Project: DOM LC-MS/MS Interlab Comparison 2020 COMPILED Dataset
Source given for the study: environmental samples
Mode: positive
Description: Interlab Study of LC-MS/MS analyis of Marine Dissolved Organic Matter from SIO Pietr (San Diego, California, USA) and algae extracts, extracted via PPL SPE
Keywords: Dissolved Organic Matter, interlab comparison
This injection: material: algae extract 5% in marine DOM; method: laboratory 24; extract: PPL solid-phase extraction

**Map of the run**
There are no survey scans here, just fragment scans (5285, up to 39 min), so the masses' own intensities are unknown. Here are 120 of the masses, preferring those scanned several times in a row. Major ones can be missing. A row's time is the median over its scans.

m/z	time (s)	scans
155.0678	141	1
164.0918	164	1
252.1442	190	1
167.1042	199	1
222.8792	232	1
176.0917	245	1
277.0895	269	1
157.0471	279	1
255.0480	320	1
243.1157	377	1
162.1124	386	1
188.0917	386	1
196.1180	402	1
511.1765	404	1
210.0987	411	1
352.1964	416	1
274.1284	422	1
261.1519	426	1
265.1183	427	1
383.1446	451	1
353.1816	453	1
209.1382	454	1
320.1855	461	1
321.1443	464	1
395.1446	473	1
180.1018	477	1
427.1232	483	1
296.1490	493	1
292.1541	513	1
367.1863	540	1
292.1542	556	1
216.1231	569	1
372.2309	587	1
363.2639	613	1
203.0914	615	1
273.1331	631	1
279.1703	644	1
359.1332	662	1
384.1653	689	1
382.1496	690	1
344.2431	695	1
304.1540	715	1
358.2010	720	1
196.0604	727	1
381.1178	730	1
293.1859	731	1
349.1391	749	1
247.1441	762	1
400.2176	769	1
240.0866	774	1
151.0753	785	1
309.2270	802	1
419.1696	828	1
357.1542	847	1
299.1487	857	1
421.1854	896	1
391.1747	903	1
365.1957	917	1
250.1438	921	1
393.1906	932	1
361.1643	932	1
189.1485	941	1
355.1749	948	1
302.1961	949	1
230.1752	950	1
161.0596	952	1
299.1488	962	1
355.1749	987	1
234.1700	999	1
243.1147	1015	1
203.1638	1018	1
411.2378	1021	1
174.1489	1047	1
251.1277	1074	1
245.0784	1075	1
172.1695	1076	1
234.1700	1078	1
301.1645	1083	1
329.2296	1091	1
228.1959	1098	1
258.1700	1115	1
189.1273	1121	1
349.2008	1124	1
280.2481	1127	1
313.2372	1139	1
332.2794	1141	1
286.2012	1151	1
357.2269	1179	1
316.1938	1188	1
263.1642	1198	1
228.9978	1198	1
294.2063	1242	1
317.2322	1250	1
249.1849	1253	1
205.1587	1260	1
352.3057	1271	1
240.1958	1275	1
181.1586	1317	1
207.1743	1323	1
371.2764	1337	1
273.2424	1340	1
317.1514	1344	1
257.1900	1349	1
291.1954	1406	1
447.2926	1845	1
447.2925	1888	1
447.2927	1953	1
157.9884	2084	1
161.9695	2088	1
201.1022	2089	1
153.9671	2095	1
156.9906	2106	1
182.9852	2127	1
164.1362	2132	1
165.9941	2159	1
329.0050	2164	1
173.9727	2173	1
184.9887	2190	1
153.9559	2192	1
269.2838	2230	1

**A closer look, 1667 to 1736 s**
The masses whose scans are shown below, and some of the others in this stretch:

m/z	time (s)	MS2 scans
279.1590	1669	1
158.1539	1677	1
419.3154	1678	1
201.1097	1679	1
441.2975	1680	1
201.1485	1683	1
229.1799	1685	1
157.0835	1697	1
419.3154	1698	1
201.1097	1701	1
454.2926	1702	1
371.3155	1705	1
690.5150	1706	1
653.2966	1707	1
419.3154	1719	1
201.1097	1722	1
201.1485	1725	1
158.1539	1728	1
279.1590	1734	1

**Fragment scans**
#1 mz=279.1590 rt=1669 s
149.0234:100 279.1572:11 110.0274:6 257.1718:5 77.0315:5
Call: Ion C16H23O4+, likely [M+H]+ of C16H22O4; structure open. Likely class: Benzene and substituted derivatives.
Chance of each structure for C16H22O4 [M+H]+: Octyl hydrogen phthalate, CCCCCCCCOC(=O)c1ccccc1C(=O)O, p=0.25; Dibutyl phthalate, CCCCOC(=O)c1ccccc1C(=O)OCCCC, p=0.06; Diisobutyl phthalate, CC(C)COC(=O)c1ccccc1C(=O)OCC(C)C, p=0.05; other, p=0.64

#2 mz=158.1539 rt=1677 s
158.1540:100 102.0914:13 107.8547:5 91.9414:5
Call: Ion C9H20NO+, likely [M+H]+ of C9H19NO; structure open.

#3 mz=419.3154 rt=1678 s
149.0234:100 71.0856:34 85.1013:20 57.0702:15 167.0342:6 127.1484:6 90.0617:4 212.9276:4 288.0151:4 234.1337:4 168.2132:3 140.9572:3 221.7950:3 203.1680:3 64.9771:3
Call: Formula candidates: C26H43O4+, score 0.83. The first would be C26H42O4 as [M+H]+. Under C26H43O4+: peaks explained: 149.0234 C8H5O3+, 85.1013 C6H13+, 71.0856 C5H11+. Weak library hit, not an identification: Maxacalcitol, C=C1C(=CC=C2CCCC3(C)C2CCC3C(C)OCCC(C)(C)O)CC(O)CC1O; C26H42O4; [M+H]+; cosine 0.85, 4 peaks. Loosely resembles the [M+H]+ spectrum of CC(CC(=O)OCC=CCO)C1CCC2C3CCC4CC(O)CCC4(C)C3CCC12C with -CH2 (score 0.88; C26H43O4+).

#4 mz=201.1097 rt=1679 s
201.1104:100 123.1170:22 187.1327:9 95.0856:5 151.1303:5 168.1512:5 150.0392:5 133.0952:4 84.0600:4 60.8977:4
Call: Tentative composition C8H18NaO4+. The call may need more than this one scan.

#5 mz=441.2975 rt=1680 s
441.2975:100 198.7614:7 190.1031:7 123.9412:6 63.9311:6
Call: Ion formula C26H42NaO4+; adduct and structure open. Another ion of the same compound would help confirm this.

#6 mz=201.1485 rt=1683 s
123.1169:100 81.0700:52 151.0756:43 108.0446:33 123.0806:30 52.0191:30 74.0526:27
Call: Peaks explained: 123.1169 C9H15+, 123.0806 C8H11O+, 81.0700 C6H9+. Ion C11H21O3+, likely [M+H]+ of C11H20O3; structure open.

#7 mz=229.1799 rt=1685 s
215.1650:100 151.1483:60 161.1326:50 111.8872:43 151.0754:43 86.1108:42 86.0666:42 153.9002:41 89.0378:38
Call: Assigned ions: 215.1650 C12H23O3+, 151.1483 C11H19+. Tentative composition C13H25O3+.

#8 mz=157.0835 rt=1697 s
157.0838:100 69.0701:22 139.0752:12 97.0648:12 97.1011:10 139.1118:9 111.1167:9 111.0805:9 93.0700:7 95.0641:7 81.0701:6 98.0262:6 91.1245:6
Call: Assigned product ions: 97.0648 C6H9O+, 81.0701 C6H9+, 69.0701 C5H9+. Tentative composition C6H14NaO3+.

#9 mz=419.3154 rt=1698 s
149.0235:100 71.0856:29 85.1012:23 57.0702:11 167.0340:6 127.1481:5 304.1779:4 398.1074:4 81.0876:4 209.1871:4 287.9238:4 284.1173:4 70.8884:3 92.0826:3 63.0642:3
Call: Formula candidates: C26H43O4+, score 0.81. The first would be C26H42O4 as [M+H]+. Under C26H43O4+: assigned ions: 149.0235 C8H5O3+, 85.1012 C6H13+, 71.0856 C5H11+. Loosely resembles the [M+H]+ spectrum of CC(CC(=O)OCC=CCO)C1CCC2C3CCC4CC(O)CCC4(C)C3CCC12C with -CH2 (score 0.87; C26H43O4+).

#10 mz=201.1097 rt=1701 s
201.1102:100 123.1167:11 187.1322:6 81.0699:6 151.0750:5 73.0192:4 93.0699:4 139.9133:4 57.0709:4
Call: Tentative composition C8H18NaO4+. The call may need more than this one scan.

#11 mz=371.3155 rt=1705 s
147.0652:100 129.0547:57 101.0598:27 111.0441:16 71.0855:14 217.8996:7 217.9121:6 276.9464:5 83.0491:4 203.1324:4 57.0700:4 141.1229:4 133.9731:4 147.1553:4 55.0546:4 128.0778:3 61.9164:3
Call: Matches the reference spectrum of Di(2-ethylhexyl) adipate. Formula C22H42O4, ion [M+H]+, structure CCCCC(CC)COC(=O)CCCCC(=O)OCC(CC)CCCC. A positional isomer or stereoisomer could give the same spectrum. Class: Lipids and lipid-like molecules > Fatty Acyls.

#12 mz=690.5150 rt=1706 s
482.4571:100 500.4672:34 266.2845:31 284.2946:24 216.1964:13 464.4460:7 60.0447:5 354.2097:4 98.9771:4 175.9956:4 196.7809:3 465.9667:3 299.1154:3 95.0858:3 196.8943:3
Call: Fragment formulas: 500.4672 C30H62NO4+, 482.4571 C30H60NO3+, 284.2946 C18H38NO+, 266.2845 C18H36N+. Probably HexCer 31:1;O4, C37H71NO10, as [M+H]+.

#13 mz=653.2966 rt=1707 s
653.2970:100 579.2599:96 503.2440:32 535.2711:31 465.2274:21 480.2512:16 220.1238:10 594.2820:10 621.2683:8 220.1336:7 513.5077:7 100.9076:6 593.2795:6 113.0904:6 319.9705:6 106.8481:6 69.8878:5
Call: Fragment formulas: 579.2599 C34H35N4O5+, 535.2711 C33H35N4O3+, 220.1336 C13H18NO2+. Ion C37H41N4O7+, likely [M+H]+ of C37H40N4O7; structure open. Likely class: Tetrapyrroles and derivatives.
Chance of each structure for C37H40N4O7 [M+H]+: C=Cc1c(C)c2cc3nc(c4c5nc(cc6[nH]c(cc1[nH]2)c(C)c6CC)C(C)=C5C(=O)OC4(OC)C(=O)OC)C(CCC(=O)OC)C3C, p=0.30; C=Cc1c2[nH]c(c1C)C=C1N=C(C(=C(O)C(=O)OC)C3=NC(=CC4=NC(=C2)C(C)=C4CC)C(C)=C3C(=O)OC)C(CCC(=O)OC)C1C, p=0.24; CCC1=C(C=O)c2cc3[nH]c(cc4nc(c5c6[nH]c(cc1n2)c(C)c6C(=O)C5(OC)C(=O)OC)C(CCC(=O)OC)C4C)c(C)c3CC (in silico), p=0.03; other, p=0.43

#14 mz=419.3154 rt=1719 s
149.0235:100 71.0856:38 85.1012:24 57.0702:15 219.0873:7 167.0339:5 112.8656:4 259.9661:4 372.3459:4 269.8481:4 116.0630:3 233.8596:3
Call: Low-mass fragments fit 85.1012 C6H13+, 71.0856 C5H11+, 57.0702 C4H9+. Formula candidates: C26H43O4+, score 0.81. The first would be C26H42O4 as [M+H]+. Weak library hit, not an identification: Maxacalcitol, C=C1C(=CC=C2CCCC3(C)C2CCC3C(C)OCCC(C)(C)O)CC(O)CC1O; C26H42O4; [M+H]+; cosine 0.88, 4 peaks.

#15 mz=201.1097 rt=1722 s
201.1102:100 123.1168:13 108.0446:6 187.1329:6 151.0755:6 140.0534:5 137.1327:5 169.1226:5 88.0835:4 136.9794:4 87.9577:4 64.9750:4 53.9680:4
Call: Tentative composition C8H18NaO4+. This scan alone may not settle the call.

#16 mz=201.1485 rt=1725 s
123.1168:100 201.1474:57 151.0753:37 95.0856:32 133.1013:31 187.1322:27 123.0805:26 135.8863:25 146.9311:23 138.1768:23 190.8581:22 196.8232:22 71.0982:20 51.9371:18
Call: Fragments: 133.1013 C10H13+, 123.1168 C9H15+, 95.0856 C7H11+. Ion C11H21O3+, likely [M+H]+ of C11H20O3; structure open.

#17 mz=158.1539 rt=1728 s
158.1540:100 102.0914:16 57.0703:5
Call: Assigned ions: 102.0914 C5H12NO+, 57.0703 C4H9+. Ion C9H20NO+, likely [M+H]+ of C9H19NO; structure open.

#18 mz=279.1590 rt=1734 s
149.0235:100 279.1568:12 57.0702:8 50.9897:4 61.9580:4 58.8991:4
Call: Peaks explained: 149.0235 C8H5O3+, 57.0702 C4H9+. Ion C16H23O4+, likely [M+H]+ of C16H22O4; structure open. Likely class: Benzene and substituted derivatives.

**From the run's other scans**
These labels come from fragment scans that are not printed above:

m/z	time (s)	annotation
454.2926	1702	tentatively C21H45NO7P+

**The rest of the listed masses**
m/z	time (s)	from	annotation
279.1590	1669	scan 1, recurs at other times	probably C16H22O4 [M+H]+ (perhaps background, or a peak's tail)
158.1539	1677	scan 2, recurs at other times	probably C9H19NO [M+H]+ (perhaps background, or a peak's tail)
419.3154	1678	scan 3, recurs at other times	unlabelled (perhaps background, or a peak's tail)
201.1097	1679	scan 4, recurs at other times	tentatively C8H18NaO4+ (perhaps background, or a peak's tail)
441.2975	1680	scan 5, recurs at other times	probably C26H42NaO4+ (perhaps background, or a peak's tail)
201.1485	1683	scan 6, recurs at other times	probably C11H20O3 [M+H]+ (perhaps background, or a peak's tail)
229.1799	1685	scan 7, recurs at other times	tentatively C13H25O3+ (perhaps background, or a peak's tail)
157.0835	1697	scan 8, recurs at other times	tentatively C6H14NaO3+ (perhaps background, or a peak's tail)
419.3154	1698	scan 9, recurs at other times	unlabelled (perhaps background, or a peak's tail)
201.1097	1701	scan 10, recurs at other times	tentatively C8H18NaO4+ (perhaps background, or a peak's tail)
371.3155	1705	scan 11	putatively Di(2-ethylhexyl) adipate, C22H42O4 [M+H]+, usually a lab contaminant
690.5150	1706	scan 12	likely HexCer 31:1;O4, C37H71NO10 [M+H]+
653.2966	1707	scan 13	probably C37H40N4O7 [M+H]+
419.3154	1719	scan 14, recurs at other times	unlabelled (perhaps background, or a peak's tail)
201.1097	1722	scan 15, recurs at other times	tentatively C8H18NaO4+ (perhaps background, or a peak's tail)
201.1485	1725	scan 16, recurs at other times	probably C11H20O3 [M+H]+ (perhaps background, or a peak's tail)
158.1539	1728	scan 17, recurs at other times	probably C9H19NO [M+H]+ (perhaps background, or a peak's tail)
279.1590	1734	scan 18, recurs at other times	probably C16H22O4 [M+H]+ (perhaps background, or a peak's tail)